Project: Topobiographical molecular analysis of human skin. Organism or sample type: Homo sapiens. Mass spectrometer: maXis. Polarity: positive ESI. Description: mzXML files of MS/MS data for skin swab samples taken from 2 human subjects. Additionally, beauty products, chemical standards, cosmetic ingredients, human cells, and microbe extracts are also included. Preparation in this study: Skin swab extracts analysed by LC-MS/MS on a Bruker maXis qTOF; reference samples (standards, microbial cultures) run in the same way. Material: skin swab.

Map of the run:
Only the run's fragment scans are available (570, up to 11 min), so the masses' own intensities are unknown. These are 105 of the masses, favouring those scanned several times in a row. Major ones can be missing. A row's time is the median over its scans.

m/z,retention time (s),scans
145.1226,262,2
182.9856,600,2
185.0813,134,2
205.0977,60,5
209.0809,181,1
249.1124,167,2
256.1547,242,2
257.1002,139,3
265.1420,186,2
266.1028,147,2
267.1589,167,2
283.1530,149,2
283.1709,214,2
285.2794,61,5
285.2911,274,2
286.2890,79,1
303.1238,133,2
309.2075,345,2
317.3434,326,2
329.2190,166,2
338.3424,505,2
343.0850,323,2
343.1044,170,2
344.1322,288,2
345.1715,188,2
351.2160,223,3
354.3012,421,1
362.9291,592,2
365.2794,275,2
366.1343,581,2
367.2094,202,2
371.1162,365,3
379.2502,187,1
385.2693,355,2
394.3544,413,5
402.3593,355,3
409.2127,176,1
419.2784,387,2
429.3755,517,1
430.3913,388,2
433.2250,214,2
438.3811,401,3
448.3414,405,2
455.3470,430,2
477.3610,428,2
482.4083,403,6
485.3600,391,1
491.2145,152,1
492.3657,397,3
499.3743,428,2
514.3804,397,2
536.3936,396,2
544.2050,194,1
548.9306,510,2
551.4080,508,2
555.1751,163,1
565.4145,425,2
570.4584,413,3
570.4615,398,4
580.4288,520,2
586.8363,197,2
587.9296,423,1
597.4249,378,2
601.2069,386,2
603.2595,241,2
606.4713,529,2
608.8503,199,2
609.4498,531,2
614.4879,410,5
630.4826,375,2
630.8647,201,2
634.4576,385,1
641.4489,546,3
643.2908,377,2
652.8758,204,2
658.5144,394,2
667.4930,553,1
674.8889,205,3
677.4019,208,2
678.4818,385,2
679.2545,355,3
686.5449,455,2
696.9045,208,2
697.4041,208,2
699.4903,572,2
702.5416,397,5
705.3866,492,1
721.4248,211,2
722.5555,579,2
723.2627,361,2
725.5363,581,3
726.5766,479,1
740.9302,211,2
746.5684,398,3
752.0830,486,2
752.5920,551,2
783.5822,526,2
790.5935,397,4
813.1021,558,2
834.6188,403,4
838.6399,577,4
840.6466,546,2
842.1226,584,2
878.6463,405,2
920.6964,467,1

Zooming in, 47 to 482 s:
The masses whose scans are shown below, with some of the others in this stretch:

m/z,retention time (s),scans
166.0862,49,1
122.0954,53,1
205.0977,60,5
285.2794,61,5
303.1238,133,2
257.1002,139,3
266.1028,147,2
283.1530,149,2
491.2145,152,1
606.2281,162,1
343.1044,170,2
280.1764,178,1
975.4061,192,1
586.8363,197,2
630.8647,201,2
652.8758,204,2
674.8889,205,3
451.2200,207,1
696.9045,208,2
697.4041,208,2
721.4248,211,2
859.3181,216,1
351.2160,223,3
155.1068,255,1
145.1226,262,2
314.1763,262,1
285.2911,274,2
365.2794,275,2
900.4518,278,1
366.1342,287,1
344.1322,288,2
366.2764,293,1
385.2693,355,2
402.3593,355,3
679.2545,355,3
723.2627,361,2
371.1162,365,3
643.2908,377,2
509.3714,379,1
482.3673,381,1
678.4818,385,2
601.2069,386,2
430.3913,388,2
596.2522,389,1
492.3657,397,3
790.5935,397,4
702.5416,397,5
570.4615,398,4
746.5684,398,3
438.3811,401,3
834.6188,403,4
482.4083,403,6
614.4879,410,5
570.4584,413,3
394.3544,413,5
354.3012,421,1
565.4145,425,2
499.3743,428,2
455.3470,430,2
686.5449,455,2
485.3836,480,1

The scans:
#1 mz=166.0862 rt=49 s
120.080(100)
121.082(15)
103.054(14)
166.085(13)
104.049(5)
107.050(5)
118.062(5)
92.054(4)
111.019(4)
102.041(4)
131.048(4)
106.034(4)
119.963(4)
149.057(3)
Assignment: Best structure, with high confidence: Phenylalanine, NC(Cc1ccccc1)C(=O)O (C9H11NO2, [M+H]+). Likely class: Carboxylic acids and derivatives.
Peak formulas, by exact mass: 166.085 precursor | 131.048 C9H7O+ (loss of H2O + NH3) | 120.080 C8H10N+ phenylalanine immonium | 107.050 C7H7O+ (loss of C2H5NO) | 104.049 C7H6N+ (loss of C2H6O2) | 103.054 C8H7+ (loss of CH5NO2)
Candidates for C9H11NO2 [M+H]+, with the chance of each: Phenylalanine, NC(Cc1ccccc1)C(=O)O, p=90% | none of these, p=10%

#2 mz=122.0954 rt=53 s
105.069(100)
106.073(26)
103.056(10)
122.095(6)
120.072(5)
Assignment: The ion is C8H12N+. Likely class: Benzene and substituted derivatives.
Peak formulas, by exact mass: 122.095 precursor | 105.069 C8H9+ (loss of NH3)

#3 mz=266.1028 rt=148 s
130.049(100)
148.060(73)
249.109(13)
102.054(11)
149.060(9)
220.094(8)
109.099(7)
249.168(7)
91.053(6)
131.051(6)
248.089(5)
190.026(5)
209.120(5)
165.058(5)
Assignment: Likely formula C13H15NO5 ([M+H]+, ion C13H16NO5+). Likely class: Carboxylic acids and derivatives.
Peak formulas, by exact mass: 248.089 C13H14NO4+ (loss of H2O) | 220.094 C12H14NO3+ (loss of CH2O2) | 148.060 C5H10NO4+ (loss of C8H6O) | 130.049 C5H8NO3+ (loss of C8H8O2) | 109.099 C8H13+ (loss of C5H3NO5) | 102.054 C4H8NO2+ (loss of C9H8O3) | 91.053 C7H7+ (loss of C6H9NO5)
Candidates for C13H15NO5 [M+H]+, with the chance of each: N-Phenylacetylglutamic acid, O=C(O)CCC(NC(=O)Cc1ccccc1)C(=O)O, p=30% | none of these, p=70%

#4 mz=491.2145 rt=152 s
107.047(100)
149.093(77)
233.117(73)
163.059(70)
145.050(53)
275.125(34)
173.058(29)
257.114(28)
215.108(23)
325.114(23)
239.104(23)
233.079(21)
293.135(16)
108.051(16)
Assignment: Likely formula C22H34O12 ([M+H]+, ion C22H35O12+).
Peak formulas, by exact mass: 325.114 C12H21O10+ (loss of C10H14O2) | 293.135 C16H21O5+ (loss of C6H14O7) | 257.114 C16H17O3+ | 239.104 C16H15O2+ | 233.117 C14H17O3+ | 233.079 C13H13O4+ | 215.108 C14H15O2+ | 173.058 C11H9O2+ | 163.059 C6H11O5+ | 149.093 C10H13O+ | 145.050 C6H9O4+ | 107.047 C7H7O+
Candidates for C22H34O12 [M+H]+, with the chance of each: CC(CCc1ccc(O)cc1)OC1OC(COC2OC(CO)C(O)C(O)C2O)C(O)C(O)C1O (in silico), p=12% | none of these, p=88%

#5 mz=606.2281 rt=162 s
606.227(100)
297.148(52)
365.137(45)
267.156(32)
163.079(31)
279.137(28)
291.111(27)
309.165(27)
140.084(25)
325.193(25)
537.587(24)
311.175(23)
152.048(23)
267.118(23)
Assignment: Ion formula probably C28H38NaO13+. The selected precursor is its M+1 isotope peak.

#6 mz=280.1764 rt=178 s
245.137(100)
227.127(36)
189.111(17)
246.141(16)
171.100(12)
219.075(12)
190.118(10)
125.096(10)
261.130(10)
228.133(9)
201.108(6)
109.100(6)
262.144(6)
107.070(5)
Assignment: A weak lead: MG 9:1;O2, C12H22O6, [M+NH4]+.
Peak formulas, by exact mass: 245.137 C12H21O5+ (loss of H2O + NH3) | 227.127 C12H19O4+ (loss of 2 H2O + NH3) | 189.111 C9H17O4+ (loss of C3H9NO2) | 171.100 C9H15O3+ | 125.096 C8H13O+ | 109.100 C8H13+ | 107.070 C4H11O3+ (loss of C8H15NO3)

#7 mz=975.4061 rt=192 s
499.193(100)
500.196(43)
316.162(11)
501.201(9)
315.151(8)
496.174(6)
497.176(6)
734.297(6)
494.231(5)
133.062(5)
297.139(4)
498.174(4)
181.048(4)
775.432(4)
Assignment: Tentatively O=C(CCc1ccc(O)cc1)CC(CCc1ccc(O)cc1)OC1OC(CO)C(O)C(O)C1O or a related isomer (C25H32O9, [2M+Na]+). Another ion of the same compound would help confirm this.

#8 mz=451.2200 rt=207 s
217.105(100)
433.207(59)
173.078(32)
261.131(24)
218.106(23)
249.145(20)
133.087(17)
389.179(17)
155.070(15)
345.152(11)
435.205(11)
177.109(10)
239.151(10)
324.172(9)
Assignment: Likely formula C20H34O11 ([M+H]+, ion C20H35O11+). A better scan would help confirm this.
Peak formulas, by exact mass: 433.207 C20H33O10+ (loss of H2O) | 389.179 C18H29O9+ (loss of C2H6O2) | 345.152 C16H25O8+ (loss of C4H10O3) | 261.131 C12H21O6+ (loss of C8H14O5) | 217.105 C10H17O5+ | 177.109 C8H17O4+ | 173.078 C8H13O4+ | 155.070 C8H11O3+
Candidates for C20H34O11 [M+H]+, with the chance of each: O=C(O)CCCCC(=O)OCCOCCOC(=O)CCCCC(=O)OCCOCCO (in silico), p=6% | O=C(CCCCC(=O)OCCOCCOC(=O)CCCCC(=O)OCCO)OCCO (in silico), p=4% | none of these, p=90%

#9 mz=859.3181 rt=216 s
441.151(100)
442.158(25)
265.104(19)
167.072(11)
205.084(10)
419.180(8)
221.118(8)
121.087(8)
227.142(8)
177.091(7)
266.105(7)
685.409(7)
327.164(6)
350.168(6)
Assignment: The ion is C44H52NaO16+. Another ion of the same compound would help confirm this.
Peak formulas, by exact mass: 327.164 C13H27O9+ | 227.142 C16H19O+ | 221.118 C13H17O3+ | 177.091 C11H13O2+

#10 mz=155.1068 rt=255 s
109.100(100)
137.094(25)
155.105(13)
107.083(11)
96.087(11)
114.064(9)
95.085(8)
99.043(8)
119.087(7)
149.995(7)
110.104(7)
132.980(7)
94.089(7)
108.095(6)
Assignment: Likely formula C9H14O2 ([M+H]+, ion C9H15O2+). A better scan would help confirm this.
Peak formulas, by exact mass: 155.105 precursor | 137.094 C9H13O+ (loss of H2O) | 119.087 C9H11+ (loss of 2 H2O) | 109.100 C8H13+ (loss of CH2O2) | 107.083 C8H11+ (loss of CH4O2) | 99.043 C5H7O2+ (loss of C4H8) | 95.085 C7H11+ (loss of C2H4O2)
Candidates for C9H14O2 [M+H]+, with the chance of each: 4-methyl-2-propan-2-yl-2,3-dihydropyran-6-one, CC1=CC(=O)OC(C(C)C)C1, p=30% | 2-nonen-4-olide, CCCCCC1C=CC(=O)O1, p=13% | 2-butan-2-yl-2,3-dihydropyran-6-one, CCC(C)C1CC=CC(=O)O1, p=3% | 2-butyl-3-methyl-2H-furan-5-one, CCCCC1OC(=O)C=C1C, p=3% | 2-(3-methylcyclohexen-1-yl)acetic acid, CC1C=C(CC(=O)O)CCC1, p=3% | none of these, p=48%

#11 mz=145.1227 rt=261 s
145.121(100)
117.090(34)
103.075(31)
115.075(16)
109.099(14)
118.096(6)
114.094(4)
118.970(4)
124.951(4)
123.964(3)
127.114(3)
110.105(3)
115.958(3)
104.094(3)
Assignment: Likely formula C8H16O2 ([M+H]+, ion C8H17O2+). Likely class: Fatty Acyls.
Peak formulas, by exact mass: 145.121 precursor | 117.090 C6H13O2+ (loss of C2H4) | 115.075 C6H11O2+ (loss of C2H6) | 109.099 C8H13+ (loss of 2 H2O) | 103.075 C5H11O2+ (loss of C3H6)
Candidates for C8H16O2 [M+H]+, with the chance of each: Valproic acid, CCCC(CCC)C(=O)O, p=19% | octanoate, CCCCCCCC(=O)O, p=10% | Methyl heptanoate, CCCCCCC(=O)OC, p=7% | 2-Ethylhexanoic acid, CCCCC(CC)C(=O)O, p=5% | 2-Methylheptanoic acid, CCCCCC(C)C(=O)O, p=5% | none of these, p=54%

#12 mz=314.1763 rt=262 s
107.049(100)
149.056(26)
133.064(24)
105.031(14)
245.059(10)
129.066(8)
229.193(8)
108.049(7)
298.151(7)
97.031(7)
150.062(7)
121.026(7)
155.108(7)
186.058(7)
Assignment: The ion is C19H24NO3+.
Peak formulas, by exact mass: 155.108 C9H15O2+ (loss of C10H9NO) | 133.064 C9H9O+ (loss of C10H15NO2) | 121.026 C7H5O2+ (loss of C12H19NO) | 107.049 C7H7O+ | 105.031 C7H5O+

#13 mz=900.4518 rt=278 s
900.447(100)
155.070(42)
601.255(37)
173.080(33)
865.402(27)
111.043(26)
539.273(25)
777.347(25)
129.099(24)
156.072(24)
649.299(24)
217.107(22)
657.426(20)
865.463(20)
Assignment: Ion formula probably C40H70NO21+. A better scan would help confirm this.
Peak formulas, by exact mass: 900.447 precursor | 865.402 C40H65O20+ (loss of H2O + NH3) | 649.299 C30H49O15+ | 601.255 C21H45O19+ | 217.107 C10H17O5+ | 173.080 C8H13O4+ | 155.070 C8H11O3+ | 111.043 C6H7O2+

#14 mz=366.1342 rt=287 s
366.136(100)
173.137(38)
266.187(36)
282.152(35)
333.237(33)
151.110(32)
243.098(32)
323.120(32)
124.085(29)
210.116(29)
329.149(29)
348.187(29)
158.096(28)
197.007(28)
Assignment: Ion formula probably C19H21NNaO5+. Another ion of the same compound would help confirm this.

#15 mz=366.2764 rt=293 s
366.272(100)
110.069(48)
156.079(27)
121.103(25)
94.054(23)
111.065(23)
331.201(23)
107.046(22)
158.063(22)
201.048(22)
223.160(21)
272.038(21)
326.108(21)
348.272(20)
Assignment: Ion formula probably C20H36N3O3+. A better scan would help confirm this.

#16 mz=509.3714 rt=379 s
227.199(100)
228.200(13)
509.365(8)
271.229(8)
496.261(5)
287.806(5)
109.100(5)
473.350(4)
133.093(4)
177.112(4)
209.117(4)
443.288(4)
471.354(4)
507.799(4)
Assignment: Ion formula probably C26H53O9+.
Peak formulas, by exact mass: 509.365 precursor | 227.199 C14H27O2+ | 209.117 C12H17O3+ | 177.112 C8H17O4+ | 109.100 C8H13+
Candidates for C26H52O9 [M+H]+, with the chance of each: CCCCCCCCCCCC(=O)OCCOCCOCCOCCOCCOCCOCCO, p=38% | none of these, p=62%

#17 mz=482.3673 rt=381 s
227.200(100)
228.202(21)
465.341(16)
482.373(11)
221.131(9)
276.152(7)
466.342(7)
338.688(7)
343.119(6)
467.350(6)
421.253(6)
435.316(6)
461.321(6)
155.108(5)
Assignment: Likely CCCCCCCCCCCC(=O)OCCOCCOCCOCCOCCOCCO or a close isomer (C24H48O8, [M+NH4]+). Likely class: Fatty Acyls.
Peak formulas, by exact mass: 465.341 C24H49O8+ (loss of NH3) | 227.200 C14H27O2+ | 221.131 C17H17+ | 155.108 C9H15O2+

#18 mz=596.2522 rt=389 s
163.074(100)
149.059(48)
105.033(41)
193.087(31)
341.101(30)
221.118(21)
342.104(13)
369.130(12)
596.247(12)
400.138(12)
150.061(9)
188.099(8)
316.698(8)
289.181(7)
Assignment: The ion is C32H38NO10+.
Peak formulas, by exact mass: 596.247 precursor | 400.138 C21H22NO7+ (loss of C11H16O3) | 369.130 C21H21O6+ | 341.101 C19H17O6+ | 163.074 C10H11O2+ | 149.059 C9H9O2+ | 105.033 C7H5O+

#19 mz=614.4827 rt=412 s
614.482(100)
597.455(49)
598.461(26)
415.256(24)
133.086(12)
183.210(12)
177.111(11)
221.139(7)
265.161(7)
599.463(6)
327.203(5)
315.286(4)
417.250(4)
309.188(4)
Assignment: Likely formula C31H64O10 ([M+NH4]+, ion C31H68NO10+). Likely class: Organooxygen compounds.
Peak formulas, by exact mass: 614.482 precursor | 597.455 C31H65O10+ (loss of NH3) | 315.286 C19H39O3+ | 309.188 C14H29O7+ | 265.161 C12H25O6+ | 183.210 C13H27+ | 177.111 C8H17O4+ | 133.086 C6H13O3+

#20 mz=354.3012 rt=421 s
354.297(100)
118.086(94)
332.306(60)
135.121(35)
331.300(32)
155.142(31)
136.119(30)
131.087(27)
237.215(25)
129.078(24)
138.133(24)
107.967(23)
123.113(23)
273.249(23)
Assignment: Ion formula probably C21H40NO3+. Some main peaks are unassigned, so the spectrum may be mixed.

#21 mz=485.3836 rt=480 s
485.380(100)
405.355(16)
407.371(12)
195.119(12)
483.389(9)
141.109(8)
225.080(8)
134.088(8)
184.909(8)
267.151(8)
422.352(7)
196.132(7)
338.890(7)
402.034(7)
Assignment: Ion formula probably C26H54NaO6+. Another ion of the same compound would help confirm this.

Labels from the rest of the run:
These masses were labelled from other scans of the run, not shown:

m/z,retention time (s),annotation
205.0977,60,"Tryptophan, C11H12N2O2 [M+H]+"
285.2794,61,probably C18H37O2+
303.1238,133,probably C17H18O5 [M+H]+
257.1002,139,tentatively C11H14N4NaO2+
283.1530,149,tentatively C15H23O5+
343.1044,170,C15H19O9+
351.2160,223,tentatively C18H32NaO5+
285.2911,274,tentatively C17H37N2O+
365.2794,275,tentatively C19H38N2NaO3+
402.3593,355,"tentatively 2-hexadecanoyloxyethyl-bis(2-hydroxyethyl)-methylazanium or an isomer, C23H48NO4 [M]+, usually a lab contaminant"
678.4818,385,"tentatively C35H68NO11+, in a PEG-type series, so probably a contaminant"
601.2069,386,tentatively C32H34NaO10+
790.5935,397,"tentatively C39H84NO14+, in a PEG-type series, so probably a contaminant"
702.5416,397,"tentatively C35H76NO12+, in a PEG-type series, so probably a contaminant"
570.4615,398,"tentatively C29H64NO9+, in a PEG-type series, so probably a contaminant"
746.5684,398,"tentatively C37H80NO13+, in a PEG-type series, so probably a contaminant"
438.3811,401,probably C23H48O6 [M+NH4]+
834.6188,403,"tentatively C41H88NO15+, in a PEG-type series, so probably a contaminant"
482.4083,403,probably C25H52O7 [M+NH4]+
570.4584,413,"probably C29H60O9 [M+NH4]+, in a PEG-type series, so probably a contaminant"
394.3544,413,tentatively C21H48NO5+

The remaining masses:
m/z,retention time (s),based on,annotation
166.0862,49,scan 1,"Phenylalanine, C9H11NO2 [M+H]+"
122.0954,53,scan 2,C8H12N+
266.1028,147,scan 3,probably C13H15NO5 [M+H]+
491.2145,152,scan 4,probably C22H34O12 [M+H]+
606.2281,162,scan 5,perhaps an isotope peak of C28H38NaO13+
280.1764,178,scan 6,"tentatively MG 9:1;O2, C12H22O6 [M+NH4]+"
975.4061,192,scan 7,"tentatively O=C(CCc1ccc(O)cc1)CC(CCc1ccc(O)cc1)OC1OC(CO)C(O)C(O)C1O or an isomer, C25H32O9 [2M+Na]+"
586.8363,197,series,"likely an ethoxylated polymer, one of a series with steps of C2H4O"
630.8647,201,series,"likely an ethoxylated polymer, one of a series with steps of C2H4O"
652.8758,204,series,"likely an ethoxylated polymer, one of a series with steps of C2H4O"
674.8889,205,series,"likely an ethoxylated polymer, one of a series with steps of C2H4O"
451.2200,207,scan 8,probably C20H34O11 [M+H]+
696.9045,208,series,"likely an ethoxylated polymer, one of a series with steps of C2H4O"
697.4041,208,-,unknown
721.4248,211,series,"likely an ethoxylated polymer, one of a series with steps of C2H4O"
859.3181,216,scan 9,probably C44H52NaO16+
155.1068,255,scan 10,probably C9H14O2 [M+H]+
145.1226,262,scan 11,probably C8H16O2 [M+H]+
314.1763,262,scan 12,C19H24NO3+
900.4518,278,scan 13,tentatively C40H70NO21+
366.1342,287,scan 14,tentatively C19H21NNaO5+
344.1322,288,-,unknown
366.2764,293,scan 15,tentatively C20H36N3O3+
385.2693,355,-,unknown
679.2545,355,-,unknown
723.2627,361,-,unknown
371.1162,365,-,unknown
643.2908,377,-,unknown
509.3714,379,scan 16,tentatively C26H53O9+
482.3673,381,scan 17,"likely CCCCCCCCCCCC(=O)OCCOCCOCCOCCOCCOCCO or an isomer, C24H48O8 [M+NH4]+, usually a lab contaminant"
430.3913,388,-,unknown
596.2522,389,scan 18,C32H38NO10+
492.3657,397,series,"likely an ethoxylated polymer, one of a series with steps of C2H4O"
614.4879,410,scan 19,"probably C31H64O10 [M+NH4]+, in a PEG-type series, so probably a contaminant"
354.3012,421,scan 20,tentatively C21H40NO3+ (the spectrum may be mixed)
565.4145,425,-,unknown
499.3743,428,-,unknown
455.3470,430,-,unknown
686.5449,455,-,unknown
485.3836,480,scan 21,tentatively C26H54NaO6+